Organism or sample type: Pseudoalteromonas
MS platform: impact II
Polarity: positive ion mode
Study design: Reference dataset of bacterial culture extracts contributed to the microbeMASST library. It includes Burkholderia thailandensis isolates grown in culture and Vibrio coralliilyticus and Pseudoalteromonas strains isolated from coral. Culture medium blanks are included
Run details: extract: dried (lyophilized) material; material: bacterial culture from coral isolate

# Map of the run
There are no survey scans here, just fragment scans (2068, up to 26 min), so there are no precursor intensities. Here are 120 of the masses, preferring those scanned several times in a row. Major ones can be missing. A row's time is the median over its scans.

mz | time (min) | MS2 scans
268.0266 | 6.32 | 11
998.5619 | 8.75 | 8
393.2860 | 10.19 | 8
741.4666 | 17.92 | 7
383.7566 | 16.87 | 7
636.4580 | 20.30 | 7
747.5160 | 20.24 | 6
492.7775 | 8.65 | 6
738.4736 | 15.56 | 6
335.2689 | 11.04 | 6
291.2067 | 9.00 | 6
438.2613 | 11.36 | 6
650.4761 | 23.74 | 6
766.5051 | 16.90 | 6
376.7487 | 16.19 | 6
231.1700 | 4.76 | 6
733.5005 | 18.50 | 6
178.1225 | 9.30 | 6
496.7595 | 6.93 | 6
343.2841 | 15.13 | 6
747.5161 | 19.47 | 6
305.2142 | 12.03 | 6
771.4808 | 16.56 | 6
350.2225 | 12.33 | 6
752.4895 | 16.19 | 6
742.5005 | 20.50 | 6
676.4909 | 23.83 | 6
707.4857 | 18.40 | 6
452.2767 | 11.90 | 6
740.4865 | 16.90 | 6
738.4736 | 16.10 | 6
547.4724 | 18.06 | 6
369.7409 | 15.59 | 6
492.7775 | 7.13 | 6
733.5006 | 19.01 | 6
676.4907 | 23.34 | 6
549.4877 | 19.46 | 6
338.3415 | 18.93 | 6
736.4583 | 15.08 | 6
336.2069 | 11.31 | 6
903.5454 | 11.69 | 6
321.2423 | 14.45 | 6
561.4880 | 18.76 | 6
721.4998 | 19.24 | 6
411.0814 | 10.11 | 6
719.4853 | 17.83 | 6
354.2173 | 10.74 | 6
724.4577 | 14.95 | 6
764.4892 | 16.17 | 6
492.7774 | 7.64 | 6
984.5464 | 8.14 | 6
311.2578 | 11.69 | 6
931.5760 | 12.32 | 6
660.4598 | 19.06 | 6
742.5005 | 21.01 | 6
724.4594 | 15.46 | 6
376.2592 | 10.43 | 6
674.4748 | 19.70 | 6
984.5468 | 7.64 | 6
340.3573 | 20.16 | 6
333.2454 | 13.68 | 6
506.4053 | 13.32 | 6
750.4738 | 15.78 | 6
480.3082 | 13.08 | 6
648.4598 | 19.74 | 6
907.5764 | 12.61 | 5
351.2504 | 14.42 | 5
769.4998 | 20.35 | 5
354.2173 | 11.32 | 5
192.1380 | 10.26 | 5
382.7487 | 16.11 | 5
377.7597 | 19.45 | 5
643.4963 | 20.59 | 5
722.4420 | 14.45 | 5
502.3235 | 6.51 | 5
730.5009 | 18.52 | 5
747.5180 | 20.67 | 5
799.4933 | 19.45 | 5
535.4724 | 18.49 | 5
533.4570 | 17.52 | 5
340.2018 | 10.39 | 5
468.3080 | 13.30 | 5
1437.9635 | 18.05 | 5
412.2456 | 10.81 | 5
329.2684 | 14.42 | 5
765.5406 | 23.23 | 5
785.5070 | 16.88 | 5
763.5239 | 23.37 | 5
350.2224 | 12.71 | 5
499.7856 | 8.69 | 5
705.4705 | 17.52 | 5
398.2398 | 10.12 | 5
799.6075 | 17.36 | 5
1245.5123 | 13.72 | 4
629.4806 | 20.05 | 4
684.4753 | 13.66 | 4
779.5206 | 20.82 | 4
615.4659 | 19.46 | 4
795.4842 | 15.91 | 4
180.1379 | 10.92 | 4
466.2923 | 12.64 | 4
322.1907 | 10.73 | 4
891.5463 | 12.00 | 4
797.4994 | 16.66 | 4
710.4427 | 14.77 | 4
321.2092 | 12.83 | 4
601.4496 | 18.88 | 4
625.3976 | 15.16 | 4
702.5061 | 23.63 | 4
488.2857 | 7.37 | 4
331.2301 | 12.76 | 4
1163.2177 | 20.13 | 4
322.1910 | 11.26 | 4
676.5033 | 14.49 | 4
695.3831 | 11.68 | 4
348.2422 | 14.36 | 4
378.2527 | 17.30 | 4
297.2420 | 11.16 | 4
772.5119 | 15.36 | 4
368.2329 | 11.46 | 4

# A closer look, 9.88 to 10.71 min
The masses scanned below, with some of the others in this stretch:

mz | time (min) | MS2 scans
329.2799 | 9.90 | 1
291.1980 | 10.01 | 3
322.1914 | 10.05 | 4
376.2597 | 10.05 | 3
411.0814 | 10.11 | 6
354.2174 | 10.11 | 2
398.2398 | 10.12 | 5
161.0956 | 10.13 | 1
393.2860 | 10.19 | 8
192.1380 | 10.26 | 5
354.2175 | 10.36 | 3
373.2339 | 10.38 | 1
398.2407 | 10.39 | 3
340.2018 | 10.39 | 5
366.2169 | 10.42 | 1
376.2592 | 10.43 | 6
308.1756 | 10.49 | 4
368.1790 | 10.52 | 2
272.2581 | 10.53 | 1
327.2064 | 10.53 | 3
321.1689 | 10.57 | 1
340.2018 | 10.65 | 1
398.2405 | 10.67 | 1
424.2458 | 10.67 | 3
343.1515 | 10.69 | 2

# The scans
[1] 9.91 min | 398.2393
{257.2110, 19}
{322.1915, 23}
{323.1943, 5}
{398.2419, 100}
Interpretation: Best ion formula, uncertain: C21H33N3NaO3+. Another ion of the same compound would help confirm this.

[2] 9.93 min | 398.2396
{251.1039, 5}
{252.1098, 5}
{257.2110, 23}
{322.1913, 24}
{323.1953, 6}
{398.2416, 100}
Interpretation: Ion C21H33N3NaO3+, likely [M+Na]+ of C21H33N3O3; structure open. Another ion of the same compound would help confirm this. (p = 0.72).
Annotated peaks: 398.2416 precursor | 257.2110 C15H29O3+ | 252.1098 C13H15N3NaO+ | 251.1039 C15H16NaO2+

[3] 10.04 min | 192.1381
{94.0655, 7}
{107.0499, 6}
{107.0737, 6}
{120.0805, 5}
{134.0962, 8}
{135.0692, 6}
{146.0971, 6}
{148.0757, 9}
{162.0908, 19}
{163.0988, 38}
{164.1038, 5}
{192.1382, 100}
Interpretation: Ion C12H18NO+, likely [M+H]+ of C12H17NO; structure open. (p = 0.86).
Annotated peaks: 192.1382 precursor | 163.0988 C10H13NO+• | 162.0908 C10H12NO+ (C2H6 lost) | 148.0757 C9H10NO+ (C3H8 lost) | 146.0971 C10H12N+ (C2H6O lost) | 134.0962 C9H12N+ (C3H6O lost) | 120.0805 C8H10N+ (C4H8O lost) | 107.0737 C7H9N+• | 107.0499 C7H7O+ (C5H11N lost) | 94.0655 C6H8N+ (C6H10O lost)
Chance of each structure for C12H17NO [M+H]+: 4-(diethylamino)-2-methylbenzaldehyde, CCN(CC)c1ccc(C=O)c(C)c1: 18% | not listed: 82%

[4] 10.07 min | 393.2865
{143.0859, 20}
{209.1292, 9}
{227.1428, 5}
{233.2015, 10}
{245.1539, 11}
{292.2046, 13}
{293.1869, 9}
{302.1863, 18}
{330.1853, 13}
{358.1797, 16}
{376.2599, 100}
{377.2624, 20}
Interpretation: [M+NH4]+ of C21H33N3O3; best candidate, uncertain: CC(C)(C)C(=O)Nc1cc(NC(=O)C(C)(C)C)cc(NC(=O)C(C)(C)C)c1. (p = 0.63).
Annotated peaks: 376.2599 C21H34N3O3+ (NH3 lost) | 245.1539 C16H21O2+ | 233.2015 C15H25N2+ | 209.1292 C11H17N2O2+ | 143.0859 C11H11+
Chance of each structure for C21H33N3O3 [M+NH4]+: CC(C)(C)C(=O)Nc1cc(NC(=O)C(C)(C)C)cc(NC(=O)C(C)(C)C)c1: 63% | N-[3,5-bis(2-methylbutanoylamino)phenyl]-2-methylbutanamide, CCC(C)C(=O)Nc1cc(NC(=O)C(C)CC)cc(NC(=O)C(C)CC)c1: 5% | not listed: 32%

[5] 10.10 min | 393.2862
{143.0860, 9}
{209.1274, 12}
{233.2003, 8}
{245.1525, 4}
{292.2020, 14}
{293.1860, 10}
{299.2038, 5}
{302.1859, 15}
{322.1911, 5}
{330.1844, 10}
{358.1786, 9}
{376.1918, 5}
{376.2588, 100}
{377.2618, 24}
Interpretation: [M+NH4]+ of C21H33N3O3; best candidate, uncertain: CC(C)(C)C(=O)Nc1cc(NC(=O)C(C)(C)C)cc(NC(=O)C(C)(C)C)c1. (p = 0.64). Likely class: Benzene and substituted derivatives.
Annotated peaks: 376.2588 C21H34N3O3+ (NH3 lost) | 293.1860 C16H25N2O3+ | 292.2020 C16H26N3O2+ | 233.2003 C15H25N2+ | 209.1274 C11H17N2O2+ | 143.0860 C11H11+
Chance of each structure for C21H33N3O3 [M+NH4]+: CC(C)(C)C(=O)Nc1cc(NC(=O)C(C)(C)C)cc(NC(=O)C(C)(C)C)c1: 64% | N-[3,5-bis(2-methylbutanoylamino)phenyl]-2-methylbutanamide, CCC(C)C(=O)Nc1cc(NC(=O)C(C)CC)cc(NC(=O)C(C)CC)c1: 5% | not listed: 31%

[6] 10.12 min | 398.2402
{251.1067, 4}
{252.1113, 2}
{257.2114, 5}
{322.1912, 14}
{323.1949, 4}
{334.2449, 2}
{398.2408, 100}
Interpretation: Appears at about the same time as scan 4, and together they fit one molecule, C21H33N3O3, as [M+NH4]+ there and [M+Na]+ here. The ion is then C21H33N3NaO3+.

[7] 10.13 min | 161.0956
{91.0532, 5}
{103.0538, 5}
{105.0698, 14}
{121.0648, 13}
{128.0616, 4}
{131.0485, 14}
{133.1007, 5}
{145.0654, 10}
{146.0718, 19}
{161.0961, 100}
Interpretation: Ion formula C11H13O+; adduct and structure open. (p = 1.00).
Annotated peaks: 161.0961 precursor | 146.0718 C10H10O+• | 145.0654 C10H9O+ (CH4 lost) | 133.1007 C10H13+ (CO lost) | 131.0485 C9H7O+ (C2H6 lost) | 128.0616 C10H8+• | 121.0648 C8H9O+ (C3H4 lost) | 105.0698 C8H9+ (C3H4O lost) | 103.0538 C8H7+ (C3H6O lost) | 91.0532 C7H7+ (C4H6O lost)

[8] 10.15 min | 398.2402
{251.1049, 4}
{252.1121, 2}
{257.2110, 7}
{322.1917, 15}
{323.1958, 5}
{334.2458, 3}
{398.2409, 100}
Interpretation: Comes out with scan 4, and together they fit one molecule, C21H33N3O3, as [M+NH4]+ there and [M+Na]+ here. The ion is then C21H33N3NaO3+.

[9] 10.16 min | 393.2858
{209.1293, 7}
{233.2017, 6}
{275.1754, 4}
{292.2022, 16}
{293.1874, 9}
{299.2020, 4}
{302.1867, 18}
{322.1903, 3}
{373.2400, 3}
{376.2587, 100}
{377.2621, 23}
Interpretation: [M+NH4]+ of C21H33N3O3; best candidate, uncertain: CC(C)(C)C(=O)Nc1cc(NC(=O)C(C)(C)C)cc(NC(=O)C(C)(C)C)c1. (p = 0.66).
Annotated peaks: 376.2587 C21H34N3O3+ (NH3 lost) | 302.1867 C19H26O3+• | 292.2022 C16H26N3O2+ | 275.1754 C16H23N2O2+ | 233.2017 C15H25N2+
Chance of each structure for C21H33N3O3 [M+NH4]+: CC(C)(C)C(=O)Nc1cc(NC(=O)C(C)(C)C)cc(NC(=O)C(C)(C)C)c1: 66% | N-[3,5-bis(2-methylbutanoylamino)phenyl]-2-methylbutanamide, CCC(C)C(=O)Nc1cc(NC(=O)C(C)CC)cc(NC(=O)C(C)CC)c1: 5% | not listed: 29%

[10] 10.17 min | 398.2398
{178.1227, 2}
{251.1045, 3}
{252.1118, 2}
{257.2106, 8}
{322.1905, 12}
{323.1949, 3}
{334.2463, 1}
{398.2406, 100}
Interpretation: Appears at about the same time as scan 4, and the two masses fit one molecule, C21H33N3O3, as [M+NH4]+ there and [M+Na]+ here. So this ion is probably C21H33N3NaO3+.

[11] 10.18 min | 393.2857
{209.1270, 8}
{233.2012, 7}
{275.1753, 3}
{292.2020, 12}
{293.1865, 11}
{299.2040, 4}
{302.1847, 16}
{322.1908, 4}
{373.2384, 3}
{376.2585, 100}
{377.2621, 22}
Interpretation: [M+NH4]+ of C21H33N3O3; best candidate, uncertain: CC(C)(C)C(=O)Nc1cc(NC(=O)C(C)(C)C)cc(NC(=O)C(C)(C)C)c1. (p = 0.66). Likely class: Benzene and substituted derivatives.
Annotated peaks: 376.2585 C21H34N3O3+ (NH3 lost) | 293.1865 C16H25N2O3+ | 292.2020 C16H26N3O2+ | 233.2012 C15H25N2+
Chance of each structure for C21H33N3O3 [M+NH4]+: CC(C)(C)C(=O)Nc1cc(NC(=O)C(C)(C)C)cc(NC(=O)C(C)(C)C)c1: 66% | N-[3,5-bis(2-methylbutanoylamino)phenyl]-2-methylbutanamide, CCC(C)C(=O)Nc1cc(NC(=O)C(C)CC)cc(NC(=O)C(C)CC)c1: 5% | not listed: 29%

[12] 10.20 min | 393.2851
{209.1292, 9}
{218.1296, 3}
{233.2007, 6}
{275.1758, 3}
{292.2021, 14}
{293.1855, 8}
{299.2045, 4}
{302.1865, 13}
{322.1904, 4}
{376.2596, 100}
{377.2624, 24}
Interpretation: [M+NH4]+ of C21H33N3O3; best candidate, uncertain: CC(C)(C)C(=O)Nc1cc(NC(=O)C(C)(C)C)cc(NC(=O)C(C)(C)C)c1. (p = 0.67). Likely class: Benzene and substituted derivatives.
Annotated peaks: 376.2596 C21H34N3O3+ (NH3 lost) | 302.1865 C19H26O3+• | 293.1855 C16H25N2O3+ | 292.2021 C16H26N3O2+ | 233.2007 C15H25N2+ | 209.1292 C11H17N2O2+
Chance of each structure for C21H33N3O3 [M+NH4]+: CC(C)(C)C(=O)Nc1cc(NC(=O)C(C)(C)C)cc(NC(=O)C(C)(C)C)c1: 67% | N-[3,5-bis(2-methylbutanoylamino)phenyl]-2-methylbutanamide, CCC(C)C(=O)Nc1cc(NC(=O)C(C)CC)cc(NC(=O)C(C)CC)c1: 5% | not listed: 28%

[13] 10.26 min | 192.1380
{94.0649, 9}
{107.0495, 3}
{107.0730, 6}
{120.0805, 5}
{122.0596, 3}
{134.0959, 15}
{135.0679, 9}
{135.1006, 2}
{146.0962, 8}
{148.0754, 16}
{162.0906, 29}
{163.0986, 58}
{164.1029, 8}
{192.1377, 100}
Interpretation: Ion C12H18NO+, likely [M+H]+ of C12H17NO; structure open. (p = 0.85).
Annotated peaks: 192.1377 precursor | 163.0986 C10H13NO+• | 162.0906 C10H12NO+ (C2H6 lost) | 148.0754 C9H10NO+ (C3H8 lost) | 146.0962 C10H12N+ (C2H6O lost) | 135.0679 C8H9NO+• | 134.0959 C9H12N+ (C3H6O lost) | 122.0596 C7H8NO+ (C5H10 lost) | 120.0805 C8H10N+ (C4H8O lost) | 107.0495 C7H7O+ (C5H11N lost) | 94.0649 C6H8N+ (C6H10O lost)
Chance of each structure for C12H17NO [M+H]+: 4-(diethylamino)-2-methylbenzaldehyde, CCN(CC)c1ccc(C=O)c(C)c1: 17% | not listed: 83%

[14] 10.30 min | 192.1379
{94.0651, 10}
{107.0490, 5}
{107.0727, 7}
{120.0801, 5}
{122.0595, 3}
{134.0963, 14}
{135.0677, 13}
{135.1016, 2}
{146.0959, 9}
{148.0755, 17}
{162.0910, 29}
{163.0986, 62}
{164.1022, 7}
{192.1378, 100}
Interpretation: Ion C12H18NO+, likely [M+H]+ of C12H17NO; structure open. (p = 0.85).
Annotated peaks: 192.1378 precursor | 163.0986 C10H13NO+• | 162.0910 C10H12NO+ (C2H6 lost) | 148.0755 C9H10NO+ (C3H8 lost) | 146.0959 C10H12N+ (C2H6O lost) | 135.0677 C8H9NO+• | 134.0963 C9H12N+ (C3H6O lost) | 122.0595 C7H8NO+ (C5H10 lost) | 120.0801 C8H10N+ (C4H8O lost) | 107.0727 C7H9N+• | 107.0490 C7H7O+ (C5H11N lost) | 94.0651 C6H8N+ (C6H10O lost)
Chance of each structure for C12H17NO [M+H]+: 4-(diethylamino)-2-methylbenzaldehyde, CCN(CC)c1ccc(C=O)c(C)c1: 17% | not listed: 83%

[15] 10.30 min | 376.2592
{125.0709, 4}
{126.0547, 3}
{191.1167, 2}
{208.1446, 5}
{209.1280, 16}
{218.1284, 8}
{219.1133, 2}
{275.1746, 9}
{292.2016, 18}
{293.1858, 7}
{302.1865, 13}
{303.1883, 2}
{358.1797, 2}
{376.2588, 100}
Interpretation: Likely CC(C)(C)C(=O)Nc1cc(NC(=O)C(C)(C)C)cc(NC(=O)C(C)(C)C)c1 (C21H33N3O3, [M+H]+). (p = 0.71). Likely class: Benzene and substituted derivatives.
Annotated peaks: 376.2588 precursor | 302.1865 C17H24N3O2+ (C4H10O lost) | 293.1858 C16H25N2O3+ (C5H9N lost) | 292.2016 C16H26N3O2+ (*Nc1cc(NC(=O)C(C)(C)C)cc(NC(=O)C(C)(C)C)c1) | 275.1746 C16H23N2O2+ (*c1cc(NC(=O)C(C)(C)C)cc(NC(=O)C(C)(C)C)c1) | 219.1133 C12H15N2O2+ | 218.1284 C12H16N3O+ | 209.1280 C11H17N2O2+ | 208.1446 C11H18N3O+ | 126.0547 C6H8NO2+ | 125.0709 C6H9N2O+
Chance of each structure for C21H33N3O3 [M+H]+: CC(C)(C)C(=O)Nc1cc(NC(=O)C(C)(C)C)cc(NC(=O)C(C)(C)C)c1: 71% | not listed: 29%

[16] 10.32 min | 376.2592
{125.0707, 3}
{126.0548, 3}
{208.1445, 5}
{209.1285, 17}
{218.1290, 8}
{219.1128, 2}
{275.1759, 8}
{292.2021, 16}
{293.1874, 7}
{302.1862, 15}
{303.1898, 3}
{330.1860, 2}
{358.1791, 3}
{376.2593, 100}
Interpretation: Likely CC(C)(C)C(=O)Nc1cc(NC(=O)C(C)(C)C)cc(NC(=O)C(C)(C)C)c1 (C21H33N3O3, [M+H]+). (p = 0.71). Likely class: Benzene and substituted derivatives.
Annotated peaks: 376.2593 precursor | 302.1862 C17H24N3O2+ (C4H10O lost) | 292.2021 C16H26N3O2+ (*Nc1cc(NC(=O)C(C)(C)C)cc(NC(=O)C(C)(C)C)c1) | 275.1759 C16H23N2O2+ (*c1cc(NC(=O)C(C)(C)C)cc(NC(=O)C(C)(C)C)c1) | 219.1128 C12H15N2O2+ | 218.1290 C12H16N3O+ | 209.1285 C11H17N2O2+ | 208.1445 C11H18N3O+ | 126.0548 C6H8NO2+ | 125.0707 C6H9N2O+
Chance of each structure for C21H33N3O3 [M+H]+: CC(C)(C)C(=O)Nc1cc(NC(=O)C(C)(C)C)cc(NC(=O)C(C)(C)C)c1: 71% | not listed: 29%

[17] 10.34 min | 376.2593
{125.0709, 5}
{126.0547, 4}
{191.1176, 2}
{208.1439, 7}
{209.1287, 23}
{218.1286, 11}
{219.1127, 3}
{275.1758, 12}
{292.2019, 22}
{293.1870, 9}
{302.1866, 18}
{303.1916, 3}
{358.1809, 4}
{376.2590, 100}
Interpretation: Likely CC(C)(C)C(=O)Nc1cc(NC(=O)C(C)(C)C)cc(NC(=O)C(C)(C)C)c1 (C21H33N3O3, [M+H]+). (p = 0.70). Likely class: Benzene and substituted derivatives.
Annotated peaks: 376.2590 precursor | 302.1866 C17H24N3O2+ (C4H10O lost) | 292.2019 C16H26N3O2+ (*Nc1cc(NC(=O)C(C)(C)C)cc(NC(=O)C(C)(C)C)c1) | 275.1758 C16H23N2O2+ (*c1cc(NC(=O)C(C)(C)C)cc(NC(=O)C(C)(C)C)c1) | 219.1127 C12H15N2O2+ | 218.1286 C12H16N3O+ | 209.1287 C11H17N2O2+ | 208.1439 C11H18N3O+ | 191.1176 C11H15N2O+ | 126.0547 C6H8NO2+ | 125.0709 C6H9N2O+
Chance of each structure for C21H33N3O3 [M+H]+: CC(C)(C)C(=O)Nc1cc(NC(=O)C(C)(C)C)cc(NC(=O)C(C)(C)C)c1: 70% | not listed: 30%

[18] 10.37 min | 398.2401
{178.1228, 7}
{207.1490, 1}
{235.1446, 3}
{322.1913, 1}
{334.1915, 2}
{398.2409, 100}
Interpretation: Comes out with scan 15, and the two masses fit one molecule, C21H33N3O3, as [M+H]+ there and [M+Na]+ here. [M+Na]+ of C21H33N3O3; best candidate, uncertain: CC(C)(C)C(=O)Nc1cc(NC(=O)C(C)(C)C)cc(NC(=O)C(C)(C)C)c1. (p = 0.56). Likely class: Benzene and substituted derivatives. Another ion of the same compound would help confirm this.
Annotated peaks: 398.2409 precursor | 207.1490 C12H19N2O+ | 178.1228 C11H16NO+

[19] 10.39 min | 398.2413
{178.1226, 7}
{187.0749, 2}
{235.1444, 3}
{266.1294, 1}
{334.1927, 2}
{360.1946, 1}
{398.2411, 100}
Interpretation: Appears at about the same time as scan 15, and together they fit one molecule, C21H33N3O3, as [M+H]+ there and [M+Na]+ here. [M+Na]+ of C21H33N3O3; best candidate, uncertain: CC(C)(C)C(=O)Nc1cc(NC(=O)C(C)(C)C)cc(NC(=O)C(C)(C)C)c1. (p = 0.61). Likely class: Benzene and substituted derivatives. Another ion of the same compound would help confirm this.
Annotated peaks: 398.2411 precursor | 235.1444 C13H19N2O2+ | 187.0749 C12H11O2+ | 178.1226 C11H16NO+

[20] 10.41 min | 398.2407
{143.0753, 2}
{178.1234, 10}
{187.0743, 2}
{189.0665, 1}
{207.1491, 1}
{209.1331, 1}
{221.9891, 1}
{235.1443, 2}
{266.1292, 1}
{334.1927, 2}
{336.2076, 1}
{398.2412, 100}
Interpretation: Comes out with scan 15, and the two masses fit one molecule, C21H33N3O3, as [M+H]+ there and [M+Na]+ here. [M+Na]+ of C21H33N3O3; best candidate, uncertain: CC(C)(C)C(=O)Nc1cc(NC(=O)C(C)(C)C)cc(NC(=O)C(C)(C)C)c1. Another ion of the same compound would help confirm this. (p = 0.61).
Annotated peaks: 398.2412 precursor | 235.1443 C13H19N2O2+ | 209.1331 C16H17+ | 207.1491 C12H19N2O+ | 178.1234 C11H16NO+

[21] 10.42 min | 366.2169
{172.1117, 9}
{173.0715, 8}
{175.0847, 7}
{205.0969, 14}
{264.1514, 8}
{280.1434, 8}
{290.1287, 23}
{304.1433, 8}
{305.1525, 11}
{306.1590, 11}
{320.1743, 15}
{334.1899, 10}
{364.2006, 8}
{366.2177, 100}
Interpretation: Best ion formula, uncertain: C22H28N3O2+. (p = 0.55).
Annotated peaks: 366.2177 precursor | 306.1590 C19H20N3O+ (C3H8O lost) | 305.1525 C21H21O2+ (CH7N3 lost) | 304.1433 C19H18N3O+ | 280.1434 C17H18N3O+ (C5H10O lost) | 264.1514 C19H20O+• | 205.0969 C11H13N2O2+ | 173.0715 C10H9N2O+ | 172.1117 C12H14N+

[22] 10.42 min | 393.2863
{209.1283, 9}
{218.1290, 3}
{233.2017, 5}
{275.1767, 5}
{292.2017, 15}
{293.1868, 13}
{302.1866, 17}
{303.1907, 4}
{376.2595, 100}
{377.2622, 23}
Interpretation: [M+NH4]+ of C21H33N3O3; best candidate, uncertain: CC(C)(C)C(=O)Nc1cc(NC(=O)C(C)(C)C)cc(NC(=O)C(C)(C)C)c1. (p = 0.67).
Annotated peaks: 376.2595 C21H34N3O3+ (NH3 lost) | 302.1866 C19H26O3+• | 293.1868 C16H25N2O3+ | 292.2017 C16H26N3O2+ | 233.2017 C15H25N2+ | 209.1283 C11H17N2O2+
Chance of each structure for C21H33N3O3 [M+NH4]+: CC(C)(C)C(=O)Nc1cc(NC(=O)C(C)(C)C)cc(NC(=O)C(C)(C)C)c1: 67% | N-[3,5-bis(2-methylbutanoylamino)phenyl]-2-methylbutanamide, CCC(C)C(=O)Nc1cc(NC(=O)C(C)CC)cc(NC(=O)C(C)CC)c1: 5% | not listed: 28%

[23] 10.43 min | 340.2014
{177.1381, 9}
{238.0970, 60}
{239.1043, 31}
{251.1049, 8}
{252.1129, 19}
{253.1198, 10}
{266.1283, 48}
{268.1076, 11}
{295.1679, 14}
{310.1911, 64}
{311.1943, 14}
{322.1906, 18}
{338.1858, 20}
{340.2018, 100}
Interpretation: Ion C20H26N3O2+, likely [M+H]+ of C20H25N3O2; structure open. (p = 0.94).
Annotated peaks: 340.2018 precursor | 322.1906 C20H24N3O+ (H2O lost) | 310.1911 C19H24N3O+ (CH2O lost) | 295.1679 C18H21N3O+• | 268.1076 C15H14N3O2+ (C5H12 lost) | 266.1283 C16H16N3O+ (C4H10O lost) | 252.1129 C15H14N3O+ (C5H12O lost) | 251.1049 C15H13N3O+• | 239.1043 C14H13N3O+• | 238.0970 C14H12N3O+ | 177.1381 C11H17N2+

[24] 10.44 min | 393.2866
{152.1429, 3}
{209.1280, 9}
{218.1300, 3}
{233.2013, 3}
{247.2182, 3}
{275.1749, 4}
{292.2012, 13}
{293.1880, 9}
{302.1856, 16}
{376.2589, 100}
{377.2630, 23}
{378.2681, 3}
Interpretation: [M+NH4]+ of C21H33N3O3; best candidate, uncertain: CC(C)(C)C(=O)Nc1cc(NC(=O)C(C)(C)C)cc(NC(=O)C(C)(C)C)c1. (p = 0.67). Likely class: Benzene and substituted derivatives.
Annotated peaks: 376.2589 C21H34N3O3+ (NH3 lost) | 292.2012 C16H26N3O2+ | 209.1280 C11H17N2O2+
Chance of each structure for C21H33N3O3 [M+NH4]+: CC(C)(C)C(=O)Nc1cc(NC(=O)C(C)(C)C)cc(NC(=O)C(C)(C)C)c1: 67% | N-[3,5-bis(2-methylbutanoylamino)phenyl]-2-methylbutanamide, CCC(C)C(=O)Nc1cc(NC(=O)C(C)CC)cc(NC(=O)C(C)CC)c1: 5% | not listed: 28%

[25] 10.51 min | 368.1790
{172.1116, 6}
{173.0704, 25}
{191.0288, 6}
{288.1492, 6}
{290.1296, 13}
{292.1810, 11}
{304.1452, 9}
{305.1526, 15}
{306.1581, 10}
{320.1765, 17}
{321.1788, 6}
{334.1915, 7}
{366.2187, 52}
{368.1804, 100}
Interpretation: Neutral losses: H2S to 334.1915, CH4S to 320.1765. Low-mass fragments fit 172.1116 C12H14N+.

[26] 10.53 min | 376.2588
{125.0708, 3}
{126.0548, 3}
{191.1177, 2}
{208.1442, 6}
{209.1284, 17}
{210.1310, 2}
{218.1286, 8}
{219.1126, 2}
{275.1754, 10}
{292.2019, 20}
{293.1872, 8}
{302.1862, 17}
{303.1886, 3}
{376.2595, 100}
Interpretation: Likely CC(C)(C)C(=O)Nc1cc(NC(=O)C(C)(C)C)cc(NC(=O)C(C)(C)C)c1 (C21H33N3O3, [M+H]+). (p = 0.71). Likely class: Benzene and substituted derivatives.
Annotated peaks: 376.2595 precursor | 302.1862 C17H24N3O2+ (C4H10O lost) | 292.2019 C16H26N3O2+ (*Nc1cc(NC(=O)C(C)(C)C)cc(NC(=O)C(C)(C)C)c1) | 275.1754 C16H23N2O2+ (*c1cc(NC(=O)C(C)(C)C)cc(NC(=O)C(C)(C)C)c1) | 219.1126 C12H15N2O2+ | 218.1286 C12H16N3O+ | 209.1284 C11H17N2O2+ | 208.1442 C11H18N3O+ | 191.1177 C11H15N2O+ | 126.0548 C6H8NO2+ | 125.0708 C6H9N2O+
Chance of each structure for C21H33N3O3 [M+H]+: CC(C)(C)C(=O)Nc1cc(NC(=O)C(C)(C)C)cc(NC(=O)C(C)(C)C)c1: 71% | not listed: 29%

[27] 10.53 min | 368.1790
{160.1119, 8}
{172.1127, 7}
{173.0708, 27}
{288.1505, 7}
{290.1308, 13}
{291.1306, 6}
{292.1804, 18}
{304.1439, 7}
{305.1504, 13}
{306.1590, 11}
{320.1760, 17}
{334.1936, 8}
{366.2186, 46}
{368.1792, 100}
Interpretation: Neutral losses: CH4S to 320.1760. Low-mass fragments fit 160.1119 C11H14N+.

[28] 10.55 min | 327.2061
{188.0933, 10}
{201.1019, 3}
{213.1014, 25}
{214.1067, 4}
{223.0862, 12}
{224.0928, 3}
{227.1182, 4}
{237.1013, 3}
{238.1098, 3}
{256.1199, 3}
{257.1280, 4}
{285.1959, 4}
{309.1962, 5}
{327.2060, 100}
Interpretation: Ion C20H27N2O2+, likely [M+H]+ of C20H26N2O2; structure open. (p = 0.93). Likely class: Quinolines and derivatives.
Annotated peaks: 327.2060 precursor | 309.1962 C20H25N2O+ (H2O lost) | 285.1959 C18H25N2O+ (C2H2O lost) | 257.1280 C15H17N2O2+ (C5H10 lost) | 256.1199 C15H16N2O2+• | 238.1098 C15H14N2O+• | 227.1182 C14H15N2O+ | 213.1014 C13H13N2O+ | 201.1019 C12H13N2O+

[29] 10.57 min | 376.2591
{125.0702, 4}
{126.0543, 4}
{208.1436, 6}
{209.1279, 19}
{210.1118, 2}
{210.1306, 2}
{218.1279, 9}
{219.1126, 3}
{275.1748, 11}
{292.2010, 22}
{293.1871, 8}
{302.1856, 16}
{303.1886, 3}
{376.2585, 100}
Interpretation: Likely CC(C)(C)C(=O)Nc1cc(NC(=O)C(C)(C)C)cc(NC(=O)C(C)(C)C)c1 (C21H33N3O3, [M+H]+). (p = 0.71). Likely class: Benzene and substituted derivatives.
Annotated peaks: 376.2585 precursor | 302.1856 C17H24N3O2+ (C4H10O lost) | 292.2010 C16H26N3O2+ (*Nc1cc(NC(=O)C(C)(C)C)cc(NC(=O)C(C)(C)C)c1) | 275.1748 C16H23N2O2+ (*c1cc(NC(=O)C(C)(C)C)cc(NC(=O)C(C)(C)C)c1) | 219.1126 C12H15N2O2+ | 218.1279 C12H16N3O+ | 210.1118 C11H16NO3+ | 209.1279 C11H17N2O2+ | 208.1436 C11H18N3O+ | 126.0543 C6H8NO2+ | 125.0702 C6H9N2O+
Chance of each structure for C21H33N3O3 [M+H]+: CC(C)(C)C(=O)Nc1cc(NC(=O)C(C)(C)C)cc(NC(=O)C(C)(C)C)c1: 71% | not listed: 29%

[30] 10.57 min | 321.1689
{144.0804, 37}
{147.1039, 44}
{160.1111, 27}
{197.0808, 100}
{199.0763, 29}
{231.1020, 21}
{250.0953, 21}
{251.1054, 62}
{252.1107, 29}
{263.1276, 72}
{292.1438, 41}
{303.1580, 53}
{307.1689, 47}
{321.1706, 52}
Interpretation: Best ion formula, uncertain: C18H25O5+.

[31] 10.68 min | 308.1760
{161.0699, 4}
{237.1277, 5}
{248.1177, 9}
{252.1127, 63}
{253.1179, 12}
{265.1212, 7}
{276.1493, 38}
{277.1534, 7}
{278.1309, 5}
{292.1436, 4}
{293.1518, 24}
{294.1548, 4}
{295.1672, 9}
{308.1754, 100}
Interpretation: Ion C19H22N3O+, likely [M+H]+ of C19H21N3O; structure open. (p = 0.94).
Annotated peaks: 308.1754 precursor | 295.1672 C18H21N3O+• | 293.1518 C18H19N3O+• | 292.1436 C18H18N3O+ (CH4 lost) | 276.1493 C18H18N3+ (CH4O lost) | 265.1212 C16H15N3O+• | 252.1127 C15H14N3O+ (C4H8 lost) | 248.1177 C16H14N3+ (C3H8O lost) | 237.1277 C17H17O+ (C2H5N3 lost) | 161.0699 C9H9N2O+
Chance of each structure for C19H21N3O [M+H]+: COC1=CC(c2ccc[nH]2)=NC1=Cc1cc2c([nH]1)CCCC2C (in silico): 6% | COc1cc(-c2ccc[nH]2)[nH]c1C=C1N=C(C)C2=C1CCCC2 (in silico): 4% | not listed: 90%

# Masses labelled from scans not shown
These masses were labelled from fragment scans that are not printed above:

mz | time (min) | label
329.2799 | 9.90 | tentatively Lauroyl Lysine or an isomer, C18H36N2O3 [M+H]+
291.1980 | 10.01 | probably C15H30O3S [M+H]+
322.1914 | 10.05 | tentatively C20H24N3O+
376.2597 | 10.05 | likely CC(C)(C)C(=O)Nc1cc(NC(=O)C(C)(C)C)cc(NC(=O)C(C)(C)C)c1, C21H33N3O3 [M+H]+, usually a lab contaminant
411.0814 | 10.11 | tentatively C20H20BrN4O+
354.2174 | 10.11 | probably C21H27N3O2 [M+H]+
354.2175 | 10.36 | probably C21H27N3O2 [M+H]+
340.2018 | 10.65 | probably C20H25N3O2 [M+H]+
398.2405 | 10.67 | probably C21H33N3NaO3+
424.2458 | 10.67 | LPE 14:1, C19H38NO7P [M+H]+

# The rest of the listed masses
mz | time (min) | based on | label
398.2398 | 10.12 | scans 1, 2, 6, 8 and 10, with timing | probably [M+Na]+ of the molecule that gives 393.2860 (C21H33N3O3), usually a lab contaminant
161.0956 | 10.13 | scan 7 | C11H13O+
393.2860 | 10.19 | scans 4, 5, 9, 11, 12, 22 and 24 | tentatively CC(C)(C)C(=O)Nc1cc(NC(=O)C(C)(C)C)cc(NC(=O)C(C)(C)C)c1, C21H33N3O3 [M+NH4]+, usually a lab contaminant
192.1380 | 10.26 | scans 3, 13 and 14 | probably C12H17NO [M+H]+
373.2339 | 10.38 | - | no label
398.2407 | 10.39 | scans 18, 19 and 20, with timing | probably [M+Na]+ of the molecule that gives 376.2592 (C21H33N3O3), usually a lab contaminant
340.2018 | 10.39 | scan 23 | probably C20H25N3O2 [M+H]+
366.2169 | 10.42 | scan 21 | tentatively C22H28N3O2+
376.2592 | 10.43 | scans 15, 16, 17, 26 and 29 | likely CC(C)(C)C(=O)Nc1cc(NC(=O)C(C)(C)C)cc(NC(=O)C(C)(C)C)c1, C21H33N3O3 [M+H]+, usually a lab contaminant
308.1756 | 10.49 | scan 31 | probably C19H21N3O [M+H]+
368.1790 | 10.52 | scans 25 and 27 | no label
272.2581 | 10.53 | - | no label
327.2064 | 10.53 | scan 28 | probably C20H26N2O2 [M+H]+
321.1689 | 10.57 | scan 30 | tentatively C18H25O5+
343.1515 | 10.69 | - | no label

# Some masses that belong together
- At 10.19 min, 2 masses probably come from one molecule, tentatively CC(C)(C)C(=O)Nc1cc(NC(=O)C(C)(C)C)cc(NC(=O)C(C)(C)C)c1 (C21H33N3O3), usually a lab contaminant: 393.2860 [M+NH4]+ and 398.2398 [M+Na]+.
- At 10.43 min, 2 masses probably come from one molecule, likely CC(C)(C)C(=O)Nc1cc(NC(=O)C(C)(C)C)cc(NC(=O)C(C)(C)C)c1 (C21H33N3O3), usually a lab contaminant: 376.2592 [M+H]+ and 398.2407 [M+Na]+.